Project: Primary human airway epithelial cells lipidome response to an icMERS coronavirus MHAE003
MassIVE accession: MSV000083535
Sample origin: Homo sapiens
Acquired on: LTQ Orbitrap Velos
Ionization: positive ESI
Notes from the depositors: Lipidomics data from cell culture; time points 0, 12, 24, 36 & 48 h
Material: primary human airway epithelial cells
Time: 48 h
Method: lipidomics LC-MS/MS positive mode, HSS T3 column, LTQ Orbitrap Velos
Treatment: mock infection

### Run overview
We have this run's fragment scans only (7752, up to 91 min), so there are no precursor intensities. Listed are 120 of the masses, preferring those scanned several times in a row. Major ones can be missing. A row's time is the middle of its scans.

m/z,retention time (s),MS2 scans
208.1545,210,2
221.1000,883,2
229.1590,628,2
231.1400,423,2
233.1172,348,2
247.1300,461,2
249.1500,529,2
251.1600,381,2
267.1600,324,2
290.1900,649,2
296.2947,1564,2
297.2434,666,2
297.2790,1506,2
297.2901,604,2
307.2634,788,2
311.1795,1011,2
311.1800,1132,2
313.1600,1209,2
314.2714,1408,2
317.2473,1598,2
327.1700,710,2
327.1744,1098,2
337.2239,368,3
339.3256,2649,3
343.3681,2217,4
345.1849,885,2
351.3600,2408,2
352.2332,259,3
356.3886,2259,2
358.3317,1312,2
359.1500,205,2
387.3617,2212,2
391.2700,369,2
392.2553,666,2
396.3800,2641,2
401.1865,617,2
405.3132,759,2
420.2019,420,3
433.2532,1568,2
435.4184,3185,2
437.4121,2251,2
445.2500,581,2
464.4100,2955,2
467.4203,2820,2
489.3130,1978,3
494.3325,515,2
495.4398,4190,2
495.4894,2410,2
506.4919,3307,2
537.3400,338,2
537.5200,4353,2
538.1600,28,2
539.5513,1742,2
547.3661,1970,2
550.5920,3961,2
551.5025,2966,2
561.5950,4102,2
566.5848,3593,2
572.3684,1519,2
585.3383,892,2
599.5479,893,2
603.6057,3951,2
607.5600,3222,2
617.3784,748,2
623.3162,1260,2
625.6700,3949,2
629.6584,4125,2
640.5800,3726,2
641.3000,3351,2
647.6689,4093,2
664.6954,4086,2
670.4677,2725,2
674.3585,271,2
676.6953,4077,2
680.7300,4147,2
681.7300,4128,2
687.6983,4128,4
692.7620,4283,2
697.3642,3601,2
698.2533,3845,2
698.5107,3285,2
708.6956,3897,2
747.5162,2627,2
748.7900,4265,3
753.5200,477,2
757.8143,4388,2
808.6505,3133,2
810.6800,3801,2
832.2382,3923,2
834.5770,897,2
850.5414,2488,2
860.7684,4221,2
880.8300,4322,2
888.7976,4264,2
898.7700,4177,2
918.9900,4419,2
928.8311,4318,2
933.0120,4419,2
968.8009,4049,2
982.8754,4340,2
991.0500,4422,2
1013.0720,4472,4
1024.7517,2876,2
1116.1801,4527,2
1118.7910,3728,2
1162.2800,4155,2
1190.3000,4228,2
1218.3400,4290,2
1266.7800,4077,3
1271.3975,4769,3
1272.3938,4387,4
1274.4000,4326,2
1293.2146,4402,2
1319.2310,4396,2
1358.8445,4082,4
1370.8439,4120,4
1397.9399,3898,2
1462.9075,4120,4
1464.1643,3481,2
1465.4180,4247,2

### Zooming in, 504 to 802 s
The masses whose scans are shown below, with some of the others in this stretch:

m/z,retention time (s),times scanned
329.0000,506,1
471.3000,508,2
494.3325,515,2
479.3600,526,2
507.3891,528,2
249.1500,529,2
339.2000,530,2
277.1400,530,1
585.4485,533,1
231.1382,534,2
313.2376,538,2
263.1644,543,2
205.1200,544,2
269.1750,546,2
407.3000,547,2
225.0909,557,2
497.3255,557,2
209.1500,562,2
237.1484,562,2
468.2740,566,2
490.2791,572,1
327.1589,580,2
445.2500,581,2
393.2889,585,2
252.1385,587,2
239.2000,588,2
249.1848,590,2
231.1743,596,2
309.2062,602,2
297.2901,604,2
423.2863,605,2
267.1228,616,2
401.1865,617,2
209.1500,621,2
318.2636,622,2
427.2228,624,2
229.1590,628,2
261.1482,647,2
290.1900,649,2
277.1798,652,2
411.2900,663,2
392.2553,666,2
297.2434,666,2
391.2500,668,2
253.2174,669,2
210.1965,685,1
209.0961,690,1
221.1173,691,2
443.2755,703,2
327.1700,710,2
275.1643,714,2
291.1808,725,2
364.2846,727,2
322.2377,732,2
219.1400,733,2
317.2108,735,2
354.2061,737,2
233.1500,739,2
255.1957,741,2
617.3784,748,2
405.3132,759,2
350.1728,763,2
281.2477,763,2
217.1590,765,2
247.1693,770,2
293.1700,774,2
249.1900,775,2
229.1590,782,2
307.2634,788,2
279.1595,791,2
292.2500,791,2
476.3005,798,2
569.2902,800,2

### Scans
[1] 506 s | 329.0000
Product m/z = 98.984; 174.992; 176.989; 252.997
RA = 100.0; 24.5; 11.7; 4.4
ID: Ion C10H14KN2O4S2+, likely [M+K]+ of C10H14N2O4S2; structure open. Likely class: Benzene and substituted derivatives.
Annotated peaks: 98.984 C2H4KO2+ | 176.989 C6H6KN2S+

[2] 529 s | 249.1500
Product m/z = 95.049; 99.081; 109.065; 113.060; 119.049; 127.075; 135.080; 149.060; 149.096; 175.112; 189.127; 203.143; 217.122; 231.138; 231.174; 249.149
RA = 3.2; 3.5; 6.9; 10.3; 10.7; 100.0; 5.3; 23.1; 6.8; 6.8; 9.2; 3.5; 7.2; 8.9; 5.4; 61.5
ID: Ion C15H21O3+, likely [M+H]+ of C15H20O3; structure open.
Annotated peaks: 109.065 C7H9O+ | 113.060 C6H9O2+ | 119.049 C8H7O+ | 127.075 C7H11O2+ | 135.080 C9H11O+ | 149.060 C9H9O2+ | 149.096 C10H13O+ | 175.112 C12H15O+ loss of C3H6O2 | 189.127 C13H17O+ loss of C2H4O2 | 217.122 C14H17O2+ loss of CH4O | 231.138 C15H19O2+ loss of H2O | 249.149 precursor

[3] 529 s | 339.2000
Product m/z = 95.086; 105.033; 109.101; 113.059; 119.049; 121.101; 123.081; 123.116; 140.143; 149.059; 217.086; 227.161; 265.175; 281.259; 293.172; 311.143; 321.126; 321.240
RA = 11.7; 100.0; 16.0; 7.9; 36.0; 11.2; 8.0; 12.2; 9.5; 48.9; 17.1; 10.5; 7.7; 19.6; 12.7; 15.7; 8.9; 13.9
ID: Low-mass fragments fit 140.143 C9H18N+, 123.116 C9H15+, 121.101 C9H13+, 109.101 C8H13+, 95.086 C7H11+.

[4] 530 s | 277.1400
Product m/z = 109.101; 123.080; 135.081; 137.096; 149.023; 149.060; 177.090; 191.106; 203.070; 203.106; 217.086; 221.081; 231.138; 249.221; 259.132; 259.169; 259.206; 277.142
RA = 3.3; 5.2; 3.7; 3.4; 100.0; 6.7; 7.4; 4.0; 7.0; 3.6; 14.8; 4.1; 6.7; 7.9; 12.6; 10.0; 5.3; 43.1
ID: Ion C16H21O4+, likely [M+H]+ of C16H20O4; structure open.
Annotated peaks: 123.080 C8H11O+ | 149.023 C8H5O3+ | 149.060 C9H9O2+ | 177.090 C11H13O2+ | 191.106 C12H15O2+ loss of C4H6O2 | 203.070 C12H11O3+ loss of C4H10O | 217.086 C13H13O3+ loss of C3H8O | 221.081 C12H13O4+ loss of C4H8 | 231.138 C15H19O2+ loss of CH2O2 | 259.132 C16H19O3+ loss of H2O | 277.142 precursor

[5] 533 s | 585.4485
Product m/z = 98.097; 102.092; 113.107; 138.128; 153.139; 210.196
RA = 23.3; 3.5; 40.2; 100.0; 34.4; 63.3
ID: Low-mass fragments fit 153.139 C9H17N2+, 138.128 C9H16N+, 113.107 C6H13N2+, 98.097 C6H12N+.

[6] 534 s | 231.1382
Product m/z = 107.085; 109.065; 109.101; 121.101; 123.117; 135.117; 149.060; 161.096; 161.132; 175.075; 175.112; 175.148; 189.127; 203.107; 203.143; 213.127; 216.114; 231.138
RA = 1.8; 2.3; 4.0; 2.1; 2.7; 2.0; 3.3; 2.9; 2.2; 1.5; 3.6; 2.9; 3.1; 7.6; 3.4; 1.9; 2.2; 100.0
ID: Ion formula C15H19O2+; adduct and structure open.
Annotated peaks: 107.085 C8H11+ | 109.065 C7H9O+ | 109.101 C8H13+ | 121.101 C9H13+ | 123.117 C9H15+ | 135.117 C10H15+ loss of C5H4O2 | 149.060 C9H9O2+ loss of C6H10 | 161.096 C11H13O+ loss of C4H6O | 161.132 C12H17+ loss of C3H2O2 | 175.075 C11H11O2+ loss of C4H8 | 175.112 C12H15O+ loss of C3H4O | 175.148 C13H19+ loss of C2O2 | 189.127 C13H17O+ loss of C2H2O | 203.107 C13H15O2+ loss of C2H4 | 203.143 C14H19O+ loss of CO | 213.127 C15H17O+ loss of H2O | 216.114 C14H16O2+• | 231.138 precursor

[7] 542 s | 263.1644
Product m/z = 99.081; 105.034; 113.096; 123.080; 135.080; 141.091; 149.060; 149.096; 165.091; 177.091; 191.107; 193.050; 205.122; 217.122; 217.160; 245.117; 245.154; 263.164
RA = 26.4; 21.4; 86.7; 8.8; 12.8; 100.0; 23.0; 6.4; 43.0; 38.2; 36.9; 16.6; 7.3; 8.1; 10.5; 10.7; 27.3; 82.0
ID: Ion C16H23O3+, likely [M+H]+ of C16H22O3; structure open.
Annotated peaks: 99.081 C6H11O+ | 105.034 C7H5O+ | 113.096 C7H13O+ | 123.080 C8H11O+ | 135.080 C9H11O+ | 141.091 C8H13O2+ | 149.060 C9H9O2+ | 149.096 C10H13O+ | 165.091 C10H13O2+ loss of C6H10O | 177.091 C11H13O2+ loss of C5H10O | 191.107 C12H15O2+ loss of C4H8O | 205.122 C13H17O2+ loss of C3H6O | 217.122 C14H17O2+ loss of C2H6O | 217.160 C15H21O+ loss of CH2O2 | 245.154 C16H21O2+ loss of H2O | 263.164 precursor

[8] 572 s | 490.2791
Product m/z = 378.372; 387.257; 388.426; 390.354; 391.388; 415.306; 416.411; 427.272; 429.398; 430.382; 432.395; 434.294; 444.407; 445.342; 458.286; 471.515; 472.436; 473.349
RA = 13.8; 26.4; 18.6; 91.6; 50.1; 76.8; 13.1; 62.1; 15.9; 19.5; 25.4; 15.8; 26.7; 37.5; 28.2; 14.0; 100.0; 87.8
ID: Ion formula probably C27H40NO7+. Much of the strong signal is not assigned to this ion.

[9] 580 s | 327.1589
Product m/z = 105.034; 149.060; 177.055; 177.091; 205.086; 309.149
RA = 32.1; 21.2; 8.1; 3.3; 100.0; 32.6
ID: Ion formula C20H23O4+; adduct and structure open. Likely class: Organooxygen compounds.
Annotated peaks: 105.034 C7H5O+ | 149.060 C9H9O2+ | 177.055 C10H9O3+ | 205.086 C12H13O3+ | 309.149 C20H21O3+ loss of H2O

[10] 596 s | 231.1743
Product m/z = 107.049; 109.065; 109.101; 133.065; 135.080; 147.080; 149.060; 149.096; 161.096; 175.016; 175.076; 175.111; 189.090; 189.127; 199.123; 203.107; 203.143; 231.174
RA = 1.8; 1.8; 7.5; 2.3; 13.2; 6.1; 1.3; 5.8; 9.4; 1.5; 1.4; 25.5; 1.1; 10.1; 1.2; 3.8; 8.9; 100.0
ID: Ion formula C16H23O+; adduct and structure open.
Annotated peaks: 107.049 C7H7O+ | 109.065 C7H9O+ | 109.101 C8H13+ | 133.065 C9H9O+ loss of C7H14 | 135.080 C9H11O+ loss of C7H12 | 147.080 C10H11O+ loss of C6H12 | 149.096 C10H13O+ loss of C6H10 | 161.096 C11H13O+ loss of C5H10 | 175.111 C12H15O+ loss of C4H8 | 189.127 C13H17O+ loss of C3H6 | 203.143 C14H19O+ loss of C2H4 | 231.174 precursor

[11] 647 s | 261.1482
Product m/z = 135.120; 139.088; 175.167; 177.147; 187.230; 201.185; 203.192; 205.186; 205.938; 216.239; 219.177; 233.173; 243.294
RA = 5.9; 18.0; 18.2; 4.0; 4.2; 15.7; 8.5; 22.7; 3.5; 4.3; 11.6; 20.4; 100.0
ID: Ion formula C16H21O3+; adduct and structure open. A better scan would help confirm this. Much of the strong signal is not assigned to this ion.

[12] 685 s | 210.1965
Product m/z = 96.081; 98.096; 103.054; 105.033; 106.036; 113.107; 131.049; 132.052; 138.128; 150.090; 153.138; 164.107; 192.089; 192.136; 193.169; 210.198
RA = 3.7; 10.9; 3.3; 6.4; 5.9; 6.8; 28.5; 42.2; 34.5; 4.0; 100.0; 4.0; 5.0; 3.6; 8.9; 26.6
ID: Ion C12H24N3+, likely [M+H]+ of C12H23N3; structure open. A better scan would help confirm this.
Annotated peaks: 98.096 C6H12N+ | 113.107 C6H13N2+ loss of C6H11N | 138.128 C9H16N+ loss of C3H8N2 | 153.138 C9H17N2+ loss of C3H7N | 193.169 C12H21N2+ loss of NH3 | 210.198 precursor

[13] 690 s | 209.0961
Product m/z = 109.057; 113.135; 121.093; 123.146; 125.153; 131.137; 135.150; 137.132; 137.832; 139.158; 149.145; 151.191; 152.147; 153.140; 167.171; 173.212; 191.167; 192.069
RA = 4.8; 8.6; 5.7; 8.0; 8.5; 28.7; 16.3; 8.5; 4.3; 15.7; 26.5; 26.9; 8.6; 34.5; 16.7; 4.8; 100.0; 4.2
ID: Ion formula probably C15H13O+. A better scan would help confirm this. Much of the strong signal is not assigned to this ion.

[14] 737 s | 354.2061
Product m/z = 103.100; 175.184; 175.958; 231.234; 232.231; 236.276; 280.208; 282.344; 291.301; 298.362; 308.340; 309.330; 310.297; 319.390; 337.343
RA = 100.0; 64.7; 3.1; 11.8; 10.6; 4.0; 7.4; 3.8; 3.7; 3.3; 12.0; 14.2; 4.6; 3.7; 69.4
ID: Ion formula probably C22H28NO3+. Much of the strong signal is not assigned to this ion.

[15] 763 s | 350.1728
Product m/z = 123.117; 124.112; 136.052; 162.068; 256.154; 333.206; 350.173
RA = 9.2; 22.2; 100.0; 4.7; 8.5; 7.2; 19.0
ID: Low-mass fragments fit 124.112 C8H14N+, 123.117 C9H15+.

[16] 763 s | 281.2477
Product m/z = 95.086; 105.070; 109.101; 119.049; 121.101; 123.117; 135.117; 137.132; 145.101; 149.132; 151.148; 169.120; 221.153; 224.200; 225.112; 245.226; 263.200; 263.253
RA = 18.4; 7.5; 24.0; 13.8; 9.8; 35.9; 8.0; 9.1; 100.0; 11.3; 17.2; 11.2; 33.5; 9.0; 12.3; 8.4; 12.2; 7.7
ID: Ion formula probably C18H33O2+.
Annotated peaks: 95.086 C7H11+ | 105.070 C8H9+ | 109.101 C8H13+ | 121.101 C9H13+ | 123.117 C9H15+ | 135.117 C10H15+ | 137.132 C10H17+ | 145.101 C11H13+ | 149.132 C11H17+ | 151.148 C11H19+ | 245.226 C18H29+ loss of 2 H2O

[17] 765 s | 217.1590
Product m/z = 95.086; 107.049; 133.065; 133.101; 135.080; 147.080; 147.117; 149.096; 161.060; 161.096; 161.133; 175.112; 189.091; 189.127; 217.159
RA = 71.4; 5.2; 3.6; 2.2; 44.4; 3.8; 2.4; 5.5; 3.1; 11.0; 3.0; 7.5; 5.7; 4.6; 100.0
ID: Ion C15H21O+, likely [M+H]+ of C15H20O; structure open.
Annotated peaks: 95.086 C7H11+ | 107.049 C7H7O+ | 133.065 C9H9O+ loss of C6H12 | 135.080 C9H11O+ loss of C6H10 | 147.080 C10H11O+ loss of C5H10 | 149.096 C10H13O+ loss of C5H8 | 161.096 C11H13O+ loss of C4H8 | 161.133 C12H17+ loss of C3H4O | 175.112 C12H15O+ loss of C3H6 | 189.127 C13H17O+ loss of C2H4 | 217.159 precursor

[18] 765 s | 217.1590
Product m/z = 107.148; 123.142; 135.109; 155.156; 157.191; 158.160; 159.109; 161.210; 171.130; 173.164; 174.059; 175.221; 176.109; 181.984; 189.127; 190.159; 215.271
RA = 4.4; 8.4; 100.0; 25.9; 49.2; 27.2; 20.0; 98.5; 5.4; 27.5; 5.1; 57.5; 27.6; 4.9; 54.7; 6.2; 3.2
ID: Ion formula probably C15H21O+. A better scan would help confirm this. Much of the strong signal is not assigned to this ion.

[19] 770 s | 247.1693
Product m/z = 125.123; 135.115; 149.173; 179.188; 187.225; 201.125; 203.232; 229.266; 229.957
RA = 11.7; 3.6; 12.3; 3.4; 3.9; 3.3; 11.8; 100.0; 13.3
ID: Ion formula C16H23O2+; adduct and structure open. A better scan would help confirm this. Much of the strong signal is not assigned to this ion.

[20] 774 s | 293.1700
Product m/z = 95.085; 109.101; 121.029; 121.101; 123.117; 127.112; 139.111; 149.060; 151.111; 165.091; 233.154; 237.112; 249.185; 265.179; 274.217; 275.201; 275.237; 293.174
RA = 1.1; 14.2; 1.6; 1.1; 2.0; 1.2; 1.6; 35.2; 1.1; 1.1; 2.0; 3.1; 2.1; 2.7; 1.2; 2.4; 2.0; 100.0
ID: Low-mass fragments fit 123.117 C9H15+, 109.101 C8H13+.

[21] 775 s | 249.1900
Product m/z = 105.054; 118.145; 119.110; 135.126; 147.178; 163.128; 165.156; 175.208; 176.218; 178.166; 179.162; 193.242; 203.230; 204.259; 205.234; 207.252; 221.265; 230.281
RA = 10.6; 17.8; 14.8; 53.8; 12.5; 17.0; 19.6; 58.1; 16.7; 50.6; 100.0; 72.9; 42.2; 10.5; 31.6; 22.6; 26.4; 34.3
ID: No annotation.

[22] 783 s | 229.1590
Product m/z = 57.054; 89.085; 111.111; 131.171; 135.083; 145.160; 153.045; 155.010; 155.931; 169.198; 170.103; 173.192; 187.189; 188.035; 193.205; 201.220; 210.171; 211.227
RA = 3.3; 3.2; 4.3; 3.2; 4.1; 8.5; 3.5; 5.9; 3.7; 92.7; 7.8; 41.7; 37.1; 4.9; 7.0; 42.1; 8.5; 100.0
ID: Ion formula C16H21O+; adduct and structure open. A better scan would help confirm this. Much of the strong signal is not assigned to this ion.

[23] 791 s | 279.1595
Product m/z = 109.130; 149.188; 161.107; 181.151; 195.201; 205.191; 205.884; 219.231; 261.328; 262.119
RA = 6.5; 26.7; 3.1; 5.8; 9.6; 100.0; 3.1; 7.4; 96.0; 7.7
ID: Ion formula probably C16H23O4+. A better scan would help confirm this. Much of the strong signal is not assigned to this ion.

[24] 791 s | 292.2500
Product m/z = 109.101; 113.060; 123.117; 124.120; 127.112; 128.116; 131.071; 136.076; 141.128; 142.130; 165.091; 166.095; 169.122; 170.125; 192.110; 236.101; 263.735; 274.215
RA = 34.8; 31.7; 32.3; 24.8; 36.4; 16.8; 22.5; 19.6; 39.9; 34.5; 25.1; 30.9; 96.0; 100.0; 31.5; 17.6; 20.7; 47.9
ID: No confident match or formula.

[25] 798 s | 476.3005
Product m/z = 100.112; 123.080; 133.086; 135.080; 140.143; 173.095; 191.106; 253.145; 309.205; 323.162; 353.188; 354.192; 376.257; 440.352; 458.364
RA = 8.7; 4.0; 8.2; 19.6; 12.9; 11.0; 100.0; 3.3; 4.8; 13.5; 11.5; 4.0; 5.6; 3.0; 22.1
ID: Ion formula probably C27H42NO6+.
Annotated peaks: 123.080 C8H11O+ | 135.080 C9H11O+ | 173.095 C12H13O+ | 191.106 C12H15O2+ | 309.205 C18H29O4+
Candidates for C27H38O6 [M+NH4]+, with the chance of each: CCCCOCCOCC(O)COc1ccc(C(C)(C)c2ccc(OCC3CO3)cc2)cc1: 0.44 | none of these: 0.56

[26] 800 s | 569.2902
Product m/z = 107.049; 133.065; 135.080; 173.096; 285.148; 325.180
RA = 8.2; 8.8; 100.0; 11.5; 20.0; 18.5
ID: [M+H]+ of C36H40O6; a weak lead is CC(C)(c1ccc(O)cc1)c1ccc(OCC(O)COc2ccc(C(C)(C)c3ccc(OCC4CO4)cc3)cc2)cc1 or something close to it. Likely class: Benzene and substituted derivatives.
Annotated peaks: 107.049 C7H7O+ | 133.065 C9H9O+ | 135.080 C9H11O+ | 173.096 C12H13O+ | 285.148 C18H21O3+ | 325.180 C21H25O3+

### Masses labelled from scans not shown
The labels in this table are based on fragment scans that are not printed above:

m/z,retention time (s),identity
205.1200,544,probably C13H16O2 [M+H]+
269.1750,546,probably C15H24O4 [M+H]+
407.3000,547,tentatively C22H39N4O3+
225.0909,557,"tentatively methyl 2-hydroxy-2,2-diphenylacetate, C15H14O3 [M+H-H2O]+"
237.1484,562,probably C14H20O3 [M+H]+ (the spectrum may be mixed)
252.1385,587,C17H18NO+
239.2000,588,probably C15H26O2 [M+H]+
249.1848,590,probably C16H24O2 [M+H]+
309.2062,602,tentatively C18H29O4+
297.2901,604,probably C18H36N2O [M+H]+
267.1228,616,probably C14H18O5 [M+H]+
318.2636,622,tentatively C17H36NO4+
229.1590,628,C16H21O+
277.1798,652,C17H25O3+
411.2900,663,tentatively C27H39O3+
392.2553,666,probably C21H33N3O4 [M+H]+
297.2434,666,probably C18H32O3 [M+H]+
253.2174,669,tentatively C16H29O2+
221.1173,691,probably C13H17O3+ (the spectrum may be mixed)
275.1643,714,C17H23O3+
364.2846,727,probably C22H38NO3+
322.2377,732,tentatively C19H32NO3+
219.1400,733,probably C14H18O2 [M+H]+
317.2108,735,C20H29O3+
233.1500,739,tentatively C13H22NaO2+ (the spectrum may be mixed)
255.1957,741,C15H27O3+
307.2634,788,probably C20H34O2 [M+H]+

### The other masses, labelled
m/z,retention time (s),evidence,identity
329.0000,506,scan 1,probably C10H14N2O4S2 [M+K]+
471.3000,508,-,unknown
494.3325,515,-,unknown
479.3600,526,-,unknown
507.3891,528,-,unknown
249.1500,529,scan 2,probably C15H20O3 [M+H]+
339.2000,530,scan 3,unknown
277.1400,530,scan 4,probably C16H20O4 [M+H]+
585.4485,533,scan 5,unknown
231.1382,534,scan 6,C15H19O2+
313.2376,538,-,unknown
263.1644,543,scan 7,probably C16H22O3 [M+H]+
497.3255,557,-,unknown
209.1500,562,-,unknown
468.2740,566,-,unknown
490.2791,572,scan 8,tentatively C27H40NO7+ (the spectrum may be mixed)
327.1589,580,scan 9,C20H23O4+
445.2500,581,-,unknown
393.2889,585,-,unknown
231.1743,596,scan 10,C16H23O+
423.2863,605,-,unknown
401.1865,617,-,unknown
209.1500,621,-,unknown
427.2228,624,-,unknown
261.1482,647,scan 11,probably C16H21O3+ (the spectrum may be mixed)
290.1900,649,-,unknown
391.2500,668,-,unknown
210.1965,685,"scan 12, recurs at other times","probably C12H23N3 [M+H]+ (perhaps background, or a peak's tail)"
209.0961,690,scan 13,tentatively C15H13O+ (the spectrum may be mixed)
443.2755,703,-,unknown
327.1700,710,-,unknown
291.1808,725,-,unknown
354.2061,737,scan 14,tentatively C22H28NO3+ (the spectrum may be mixed)
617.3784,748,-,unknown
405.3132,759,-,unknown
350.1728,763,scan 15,unknown
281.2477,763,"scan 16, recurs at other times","tentatively C18H33O2+ (perhaps background, or a peak's tail)"
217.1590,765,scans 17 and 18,probably C15H20O [M+H]+
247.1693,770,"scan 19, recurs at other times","probably C16H23O2+ (the spectrum may be mixed) (perhaps background, or a peak's tail)"
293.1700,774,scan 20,unknown
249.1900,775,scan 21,unknown
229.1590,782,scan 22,probably C16H21O+ (the spectrum may be mixed)
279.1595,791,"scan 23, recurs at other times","tentatively C16H23O4+ (the spectrum may be mixed) (perhaps background, or a peak's tail)"
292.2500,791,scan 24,unknown
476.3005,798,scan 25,tentatively C27H42NO6+
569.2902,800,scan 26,"tentatively CC(C)(c1ccc(O)cc1)c1ccc(OCC(O)COc2ccc(C(C)(C)c3ccc(OCC4CO4)cc3)cc2)cc1 or an isomer, C36H40O6 [M+H]+, usually a lab contaminant"